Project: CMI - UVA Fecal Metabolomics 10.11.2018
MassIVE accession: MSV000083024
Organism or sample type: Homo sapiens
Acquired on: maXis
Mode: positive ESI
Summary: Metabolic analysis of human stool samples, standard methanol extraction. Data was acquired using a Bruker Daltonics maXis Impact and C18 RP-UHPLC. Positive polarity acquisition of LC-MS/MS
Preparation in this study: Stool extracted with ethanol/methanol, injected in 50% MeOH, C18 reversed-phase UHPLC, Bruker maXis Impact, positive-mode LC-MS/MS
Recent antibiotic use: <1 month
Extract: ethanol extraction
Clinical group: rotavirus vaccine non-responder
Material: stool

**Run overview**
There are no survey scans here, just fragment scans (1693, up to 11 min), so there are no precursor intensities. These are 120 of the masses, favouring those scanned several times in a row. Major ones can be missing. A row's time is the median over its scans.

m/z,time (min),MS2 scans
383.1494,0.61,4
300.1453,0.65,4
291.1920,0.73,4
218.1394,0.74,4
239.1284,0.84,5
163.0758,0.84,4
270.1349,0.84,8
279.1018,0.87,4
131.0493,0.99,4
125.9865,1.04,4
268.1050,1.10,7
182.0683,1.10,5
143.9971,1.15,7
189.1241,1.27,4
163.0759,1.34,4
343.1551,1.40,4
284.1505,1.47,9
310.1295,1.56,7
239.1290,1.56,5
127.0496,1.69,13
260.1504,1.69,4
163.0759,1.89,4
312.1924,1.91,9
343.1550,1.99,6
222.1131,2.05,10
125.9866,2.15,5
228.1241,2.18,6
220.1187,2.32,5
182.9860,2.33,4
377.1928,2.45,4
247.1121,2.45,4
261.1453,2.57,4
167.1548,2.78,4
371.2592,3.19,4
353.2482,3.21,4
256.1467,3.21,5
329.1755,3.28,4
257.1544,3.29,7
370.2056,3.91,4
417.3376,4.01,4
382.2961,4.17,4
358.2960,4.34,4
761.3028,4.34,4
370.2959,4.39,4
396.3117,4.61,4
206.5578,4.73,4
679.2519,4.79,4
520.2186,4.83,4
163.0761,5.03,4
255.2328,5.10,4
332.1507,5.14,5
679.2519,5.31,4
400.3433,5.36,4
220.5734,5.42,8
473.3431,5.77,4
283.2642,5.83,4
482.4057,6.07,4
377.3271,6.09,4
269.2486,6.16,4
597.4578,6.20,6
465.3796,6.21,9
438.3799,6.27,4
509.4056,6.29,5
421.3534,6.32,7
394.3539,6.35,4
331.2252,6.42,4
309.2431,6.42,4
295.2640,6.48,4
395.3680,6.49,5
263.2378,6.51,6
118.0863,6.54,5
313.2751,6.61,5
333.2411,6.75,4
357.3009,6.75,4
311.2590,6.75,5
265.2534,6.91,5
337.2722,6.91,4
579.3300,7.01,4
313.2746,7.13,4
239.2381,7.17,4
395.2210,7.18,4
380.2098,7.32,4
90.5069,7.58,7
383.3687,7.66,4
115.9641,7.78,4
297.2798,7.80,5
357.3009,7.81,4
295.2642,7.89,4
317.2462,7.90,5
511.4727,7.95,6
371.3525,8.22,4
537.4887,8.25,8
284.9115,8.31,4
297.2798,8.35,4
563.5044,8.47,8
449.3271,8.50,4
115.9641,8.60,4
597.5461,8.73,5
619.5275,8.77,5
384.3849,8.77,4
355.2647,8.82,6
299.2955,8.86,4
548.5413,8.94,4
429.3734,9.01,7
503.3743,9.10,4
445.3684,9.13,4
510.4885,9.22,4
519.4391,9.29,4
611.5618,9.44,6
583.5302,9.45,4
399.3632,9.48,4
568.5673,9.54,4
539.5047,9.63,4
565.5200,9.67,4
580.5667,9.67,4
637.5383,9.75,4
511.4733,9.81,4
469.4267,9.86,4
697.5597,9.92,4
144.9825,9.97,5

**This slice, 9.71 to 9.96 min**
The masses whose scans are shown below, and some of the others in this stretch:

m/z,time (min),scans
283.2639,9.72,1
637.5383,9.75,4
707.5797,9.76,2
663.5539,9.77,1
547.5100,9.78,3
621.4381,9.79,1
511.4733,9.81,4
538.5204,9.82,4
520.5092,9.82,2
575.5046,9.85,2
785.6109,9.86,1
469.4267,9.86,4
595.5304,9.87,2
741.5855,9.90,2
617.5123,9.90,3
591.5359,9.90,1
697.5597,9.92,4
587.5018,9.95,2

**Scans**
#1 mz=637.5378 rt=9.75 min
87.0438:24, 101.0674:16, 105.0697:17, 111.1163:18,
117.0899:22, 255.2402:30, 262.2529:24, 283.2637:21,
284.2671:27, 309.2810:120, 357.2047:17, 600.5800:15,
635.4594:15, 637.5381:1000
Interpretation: Fragments with one fitting formula: 111.1163 C8H15+, 105.0697 C8H9+, 87.0438 C4H7O2+.

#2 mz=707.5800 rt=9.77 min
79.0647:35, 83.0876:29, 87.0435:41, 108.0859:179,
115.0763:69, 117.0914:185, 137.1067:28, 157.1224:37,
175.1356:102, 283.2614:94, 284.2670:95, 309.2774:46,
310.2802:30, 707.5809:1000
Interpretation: Fragments with one fitting formula: 117.0914 C6H13O2+, 115.0763 C6H11O2+, 87.0435 C4H7O2+.

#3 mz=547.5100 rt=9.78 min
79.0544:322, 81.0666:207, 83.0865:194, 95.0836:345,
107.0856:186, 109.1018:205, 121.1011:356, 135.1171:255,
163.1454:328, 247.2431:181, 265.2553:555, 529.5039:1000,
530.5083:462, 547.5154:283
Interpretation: Best ion formula, uncertain: C36H67O3+.

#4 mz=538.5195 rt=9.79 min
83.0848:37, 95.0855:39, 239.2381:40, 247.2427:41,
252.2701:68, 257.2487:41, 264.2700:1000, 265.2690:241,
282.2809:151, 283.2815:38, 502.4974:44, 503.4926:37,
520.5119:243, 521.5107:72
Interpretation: Cer 18:1;O2/16:0, C34H67NO3, [M+H]+; ceramide by its class-specific fragments. Double-bond positions are not determined.
Annotated peaks: 247.2427: C18H31+; 252.2701: C17H34N+; 257.2487: C16H33O2+; 264.2700: C18H34N+; 282.2809: C18H36NO+; 502.4974: C34H64NO+ (2 H2O lost); 520.5119: C34H66NO2+ (H2O lost)

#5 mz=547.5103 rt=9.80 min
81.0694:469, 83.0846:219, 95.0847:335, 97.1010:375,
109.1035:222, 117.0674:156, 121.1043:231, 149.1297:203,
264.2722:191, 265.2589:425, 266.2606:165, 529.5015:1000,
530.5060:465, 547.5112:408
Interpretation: Best ion formula, uncertain: C36H67O3+.

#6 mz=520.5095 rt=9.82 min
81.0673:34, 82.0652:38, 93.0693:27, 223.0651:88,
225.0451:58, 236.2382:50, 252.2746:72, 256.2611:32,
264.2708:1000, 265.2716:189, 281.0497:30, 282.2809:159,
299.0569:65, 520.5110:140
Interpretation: Appears at about the same time as scan 4, and together they fit one molecule, C34H67NO3, as [M+H]+ there and [M+H-H2O]+ here. That would make the ion C34H66NO2+.

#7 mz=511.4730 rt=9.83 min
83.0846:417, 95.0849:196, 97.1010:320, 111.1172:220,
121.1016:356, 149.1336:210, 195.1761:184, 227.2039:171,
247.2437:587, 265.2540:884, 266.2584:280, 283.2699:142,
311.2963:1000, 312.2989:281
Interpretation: Ion formula C32H63O4+; adduct and structure open. Confidence 0.94. Class: Fatty Acyls.
Annotated peaks: 95.0849: C7H11+; 97.1010: C7H13+; 111.1172: C8H15+; 121.1016: C9H13+; 149.1336: C11H17+; 247.2437: C18H31+; 265.2540: C18H33O+; 311.2963: C20H39O2+

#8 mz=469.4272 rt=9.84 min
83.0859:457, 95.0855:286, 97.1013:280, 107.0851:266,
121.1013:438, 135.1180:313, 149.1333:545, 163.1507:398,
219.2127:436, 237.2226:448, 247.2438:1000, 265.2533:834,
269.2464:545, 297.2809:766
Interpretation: C29H57O4+; most likely C29H56O4 as [M+H]+. No structure assigned.

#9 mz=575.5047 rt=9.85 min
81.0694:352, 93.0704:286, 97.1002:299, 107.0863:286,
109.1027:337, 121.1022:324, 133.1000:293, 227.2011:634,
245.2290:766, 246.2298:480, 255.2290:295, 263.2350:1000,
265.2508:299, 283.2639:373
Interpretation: Best ion formula, uncertain: C37H67O4+.

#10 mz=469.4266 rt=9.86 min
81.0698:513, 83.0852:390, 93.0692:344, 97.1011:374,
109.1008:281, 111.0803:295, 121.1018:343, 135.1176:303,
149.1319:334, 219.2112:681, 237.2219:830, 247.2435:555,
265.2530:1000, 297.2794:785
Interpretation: C29H57O4+; most likely C29H56O4 as [M+H]+. No structure assigned. Confidence 0.92.
Annotated peaks: 81.0698: C6H9+; 83.0852: C6H11+; 93.0692: C7H9+; 97.1011: C7H13+; 109.1008: C8H13+; 111.0803: C7H11O+; 121.1018: C9H13+; 135.1176: C10H15+; 149.1319: C11H17+; 219.2112: C16H27+; 237.2219: C16H29O+; 247.2435: C18H31+; 265.2530: C18H33O+; 297.2794: C19H37O2+
Possible structures for C29H56O4 [M+H]+ (probability): 12-hydroxy stearic acid-C10:0, CCCCCCCCCC(=O)OC(CCCCCCC)CCCCCCCCCCC(=O)O: 0.06; methyl 10-decanoyloxyoctadecanoate, CCCCCCCCCC(=O)OC(CCCCCCCC)CCCCCCCCC(=O)OC: 0.04; other: 0.90

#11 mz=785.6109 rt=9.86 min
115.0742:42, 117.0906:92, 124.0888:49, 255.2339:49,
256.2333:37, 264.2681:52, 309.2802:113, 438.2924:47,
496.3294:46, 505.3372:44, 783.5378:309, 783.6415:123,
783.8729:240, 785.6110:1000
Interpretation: Not annotated.

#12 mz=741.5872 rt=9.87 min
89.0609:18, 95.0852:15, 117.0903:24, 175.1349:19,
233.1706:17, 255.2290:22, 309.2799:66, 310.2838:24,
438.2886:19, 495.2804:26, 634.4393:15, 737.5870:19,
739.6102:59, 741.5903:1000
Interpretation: Fragments with one fitting formula: 95.0852 C7H11+.

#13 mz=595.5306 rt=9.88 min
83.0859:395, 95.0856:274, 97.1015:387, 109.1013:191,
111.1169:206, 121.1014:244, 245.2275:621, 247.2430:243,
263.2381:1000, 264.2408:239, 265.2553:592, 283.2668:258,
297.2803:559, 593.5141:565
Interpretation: Best ion formula, uncertain: C37H71O5+.
Annotated peaks: 83.0859: C6H11+; 95.0856: C7H11+; 97.1015: C7H13+; 109.1013: C8H13+; 111.1169: C8H15+; 121.1014: C9H13+; 245.2275: C18H29+; 247.2430: C18H31+; 263.2381: C18H31O+; 297.2803: C19H37O2+

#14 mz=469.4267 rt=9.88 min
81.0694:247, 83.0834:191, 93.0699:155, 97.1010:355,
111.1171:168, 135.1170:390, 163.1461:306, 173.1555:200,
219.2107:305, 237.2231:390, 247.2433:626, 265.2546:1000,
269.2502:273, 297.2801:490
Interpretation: C29H57O4+; most likely C29H56O4 as [M+H]+. No structure assigned.

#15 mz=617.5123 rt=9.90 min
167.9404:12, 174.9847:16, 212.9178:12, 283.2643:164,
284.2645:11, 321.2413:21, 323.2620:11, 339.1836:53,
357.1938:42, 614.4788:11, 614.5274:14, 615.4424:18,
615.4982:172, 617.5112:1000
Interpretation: Best ion formula, uncertain: C37H70NaO5+. This ion alone may not settle the call.

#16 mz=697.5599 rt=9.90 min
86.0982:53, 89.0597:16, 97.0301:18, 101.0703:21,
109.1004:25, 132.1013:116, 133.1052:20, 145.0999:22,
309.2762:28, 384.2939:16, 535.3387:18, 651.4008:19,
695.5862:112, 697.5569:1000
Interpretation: Fragments with one fitting formula: 89.0597 C4H9O2+.

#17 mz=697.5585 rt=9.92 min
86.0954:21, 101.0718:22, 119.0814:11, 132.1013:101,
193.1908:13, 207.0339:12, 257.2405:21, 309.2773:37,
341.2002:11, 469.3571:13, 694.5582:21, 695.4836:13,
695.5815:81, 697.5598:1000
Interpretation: Fragments with one fitting formula: 119.0814 C4H11N2O2+, 101.0718 C4H9N2O+.

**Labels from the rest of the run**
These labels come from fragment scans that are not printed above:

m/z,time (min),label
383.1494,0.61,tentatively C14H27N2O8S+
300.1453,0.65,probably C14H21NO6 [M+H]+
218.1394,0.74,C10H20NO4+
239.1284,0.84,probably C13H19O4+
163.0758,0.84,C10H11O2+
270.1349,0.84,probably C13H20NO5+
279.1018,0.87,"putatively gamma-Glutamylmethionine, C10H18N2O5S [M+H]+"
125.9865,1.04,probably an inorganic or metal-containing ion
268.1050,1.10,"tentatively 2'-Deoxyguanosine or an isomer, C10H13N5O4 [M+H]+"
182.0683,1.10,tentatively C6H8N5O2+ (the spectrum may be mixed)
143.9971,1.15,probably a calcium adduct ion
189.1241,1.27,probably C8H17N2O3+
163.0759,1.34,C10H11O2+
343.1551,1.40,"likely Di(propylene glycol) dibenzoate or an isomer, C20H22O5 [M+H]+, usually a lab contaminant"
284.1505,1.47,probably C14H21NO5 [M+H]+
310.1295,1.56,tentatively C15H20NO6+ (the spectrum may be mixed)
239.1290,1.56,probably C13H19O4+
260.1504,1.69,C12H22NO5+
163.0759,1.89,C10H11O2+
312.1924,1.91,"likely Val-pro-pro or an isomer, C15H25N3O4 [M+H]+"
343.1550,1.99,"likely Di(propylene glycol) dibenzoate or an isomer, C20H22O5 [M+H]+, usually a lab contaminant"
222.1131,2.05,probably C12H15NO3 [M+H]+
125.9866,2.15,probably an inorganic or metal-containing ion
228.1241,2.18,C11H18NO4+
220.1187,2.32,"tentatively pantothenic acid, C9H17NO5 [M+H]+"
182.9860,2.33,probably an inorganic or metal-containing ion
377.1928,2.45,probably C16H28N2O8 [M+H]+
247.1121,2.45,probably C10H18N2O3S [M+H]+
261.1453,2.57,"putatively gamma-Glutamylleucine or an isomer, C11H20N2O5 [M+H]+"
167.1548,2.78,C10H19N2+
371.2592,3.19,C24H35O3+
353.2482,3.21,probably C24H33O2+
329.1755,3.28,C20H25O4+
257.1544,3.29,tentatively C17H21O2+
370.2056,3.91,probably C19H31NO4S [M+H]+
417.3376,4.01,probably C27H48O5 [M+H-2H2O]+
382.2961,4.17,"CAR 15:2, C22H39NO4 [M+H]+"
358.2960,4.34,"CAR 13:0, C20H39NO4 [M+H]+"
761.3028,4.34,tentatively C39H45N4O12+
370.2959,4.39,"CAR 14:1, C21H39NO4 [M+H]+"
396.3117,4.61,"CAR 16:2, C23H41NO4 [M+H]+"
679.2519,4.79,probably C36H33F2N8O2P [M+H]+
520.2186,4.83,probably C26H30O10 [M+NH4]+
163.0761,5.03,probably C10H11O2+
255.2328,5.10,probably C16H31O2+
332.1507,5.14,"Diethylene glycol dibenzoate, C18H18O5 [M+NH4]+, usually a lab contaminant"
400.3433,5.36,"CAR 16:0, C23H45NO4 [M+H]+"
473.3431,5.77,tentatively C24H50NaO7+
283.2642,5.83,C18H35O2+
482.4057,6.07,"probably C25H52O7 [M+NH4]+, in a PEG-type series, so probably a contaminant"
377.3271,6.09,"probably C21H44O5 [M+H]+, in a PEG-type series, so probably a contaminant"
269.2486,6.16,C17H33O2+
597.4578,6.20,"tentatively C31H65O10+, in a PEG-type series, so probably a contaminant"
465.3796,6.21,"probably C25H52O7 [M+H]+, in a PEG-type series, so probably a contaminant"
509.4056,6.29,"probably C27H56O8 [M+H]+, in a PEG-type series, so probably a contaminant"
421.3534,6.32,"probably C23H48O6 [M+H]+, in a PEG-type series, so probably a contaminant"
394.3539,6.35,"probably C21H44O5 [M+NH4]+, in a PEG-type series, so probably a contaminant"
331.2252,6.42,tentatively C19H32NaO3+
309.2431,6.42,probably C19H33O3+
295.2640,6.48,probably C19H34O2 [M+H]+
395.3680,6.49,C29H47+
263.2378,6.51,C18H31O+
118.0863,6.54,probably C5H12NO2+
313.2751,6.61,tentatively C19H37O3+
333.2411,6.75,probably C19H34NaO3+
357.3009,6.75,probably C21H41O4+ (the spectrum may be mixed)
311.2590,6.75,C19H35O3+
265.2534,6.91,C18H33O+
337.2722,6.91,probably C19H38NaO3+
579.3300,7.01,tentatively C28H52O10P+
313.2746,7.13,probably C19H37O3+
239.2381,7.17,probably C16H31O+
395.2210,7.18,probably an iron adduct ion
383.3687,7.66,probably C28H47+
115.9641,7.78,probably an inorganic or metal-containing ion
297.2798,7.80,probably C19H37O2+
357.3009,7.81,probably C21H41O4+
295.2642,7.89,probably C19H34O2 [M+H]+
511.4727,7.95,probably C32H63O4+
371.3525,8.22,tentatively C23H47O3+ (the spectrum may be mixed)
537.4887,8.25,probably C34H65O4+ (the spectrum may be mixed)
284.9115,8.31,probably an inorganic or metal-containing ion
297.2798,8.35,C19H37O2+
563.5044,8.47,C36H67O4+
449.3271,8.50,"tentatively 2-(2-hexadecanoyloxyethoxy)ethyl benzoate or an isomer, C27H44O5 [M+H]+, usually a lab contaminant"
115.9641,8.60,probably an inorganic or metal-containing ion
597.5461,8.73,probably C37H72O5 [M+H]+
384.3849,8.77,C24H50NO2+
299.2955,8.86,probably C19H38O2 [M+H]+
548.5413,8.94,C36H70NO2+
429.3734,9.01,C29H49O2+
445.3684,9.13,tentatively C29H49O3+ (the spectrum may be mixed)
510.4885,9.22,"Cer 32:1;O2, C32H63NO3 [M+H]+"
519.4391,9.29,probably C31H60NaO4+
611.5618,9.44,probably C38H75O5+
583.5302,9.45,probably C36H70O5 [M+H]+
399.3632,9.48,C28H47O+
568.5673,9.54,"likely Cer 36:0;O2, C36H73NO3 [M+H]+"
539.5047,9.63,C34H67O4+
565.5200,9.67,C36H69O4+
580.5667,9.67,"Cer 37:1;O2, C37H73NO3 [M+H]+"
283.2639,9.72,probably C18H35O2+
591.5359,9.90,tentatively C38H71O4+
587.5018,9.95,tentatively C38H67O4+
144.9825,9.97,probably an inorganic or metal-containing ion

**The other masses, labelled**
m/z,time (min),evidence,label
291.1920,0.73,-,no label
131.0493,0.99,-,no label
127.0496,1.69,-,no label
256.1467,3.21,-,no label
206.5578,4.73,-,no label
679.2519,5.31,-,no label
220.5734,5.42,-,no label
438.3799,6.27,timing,"probably [M+NH4]+ of the molecule that gives 421.3534 (C23H48O6), in a PEG-type series, so probably a contaminant"
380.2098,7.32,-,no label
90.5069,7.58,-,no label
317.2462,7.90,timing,probably [M+Na]+ of the molecule that gives 295.2642 (C19H34O2)
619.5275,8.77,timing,probably [M+Na]+ of the molecule that gives 597.5461 (C37H72O5)
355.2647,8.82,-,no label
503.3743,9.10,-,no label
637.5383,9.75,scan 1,no label
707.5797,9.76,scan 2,no label
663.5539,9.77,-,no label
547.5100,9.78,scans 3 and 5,tentatively C36H67O3+
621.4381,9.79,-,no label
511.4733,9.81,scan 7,C32H63O4+
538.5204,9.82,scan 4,"Cer 18:1;O2/16:0, C34H67NO3 [M+H]+"
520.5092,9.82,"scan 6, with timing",probably [M+H-H2O]+ of the molecule that gives 538.5204 (Cer 18:1;O2/16:0)
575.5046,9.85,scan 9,tentatively C37H67O4+
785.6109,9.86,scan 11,no label
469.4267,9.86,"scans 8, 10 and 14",probably C29H56O4 [M+H]+
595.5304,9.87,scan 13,tentatively C37H71O5+
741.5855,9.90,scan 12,no label
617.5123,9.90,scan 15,tentatively C37H70NaO5+
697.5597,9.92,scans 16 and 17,no label

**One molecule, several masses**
- At 6.32 min, 2 masses probably come from one molecule, C23H48O6, in a PEG-type series, so probably a contaminant: 421.3534 [M+H]+ and 438.3799 [M+NH4]+.
- At 7.89 min, 2 masses probably come from one molecule, C19H34O2: 295.2642 [M+H]+ and 317.2462 [M+Na]+.
- At 8.73 min, 2 masses probably come from one molecule, C37H72O5: 597.5461 [M+H]+ and 619.5275 [M+Na]+.
- At 9.82 min, 2 masses probably come from one molecule, Cer 18:1;O2/16:0 (C34H67NO3): 538.5204 [M+H]+ and 520.5092 [M+H-H2O]+.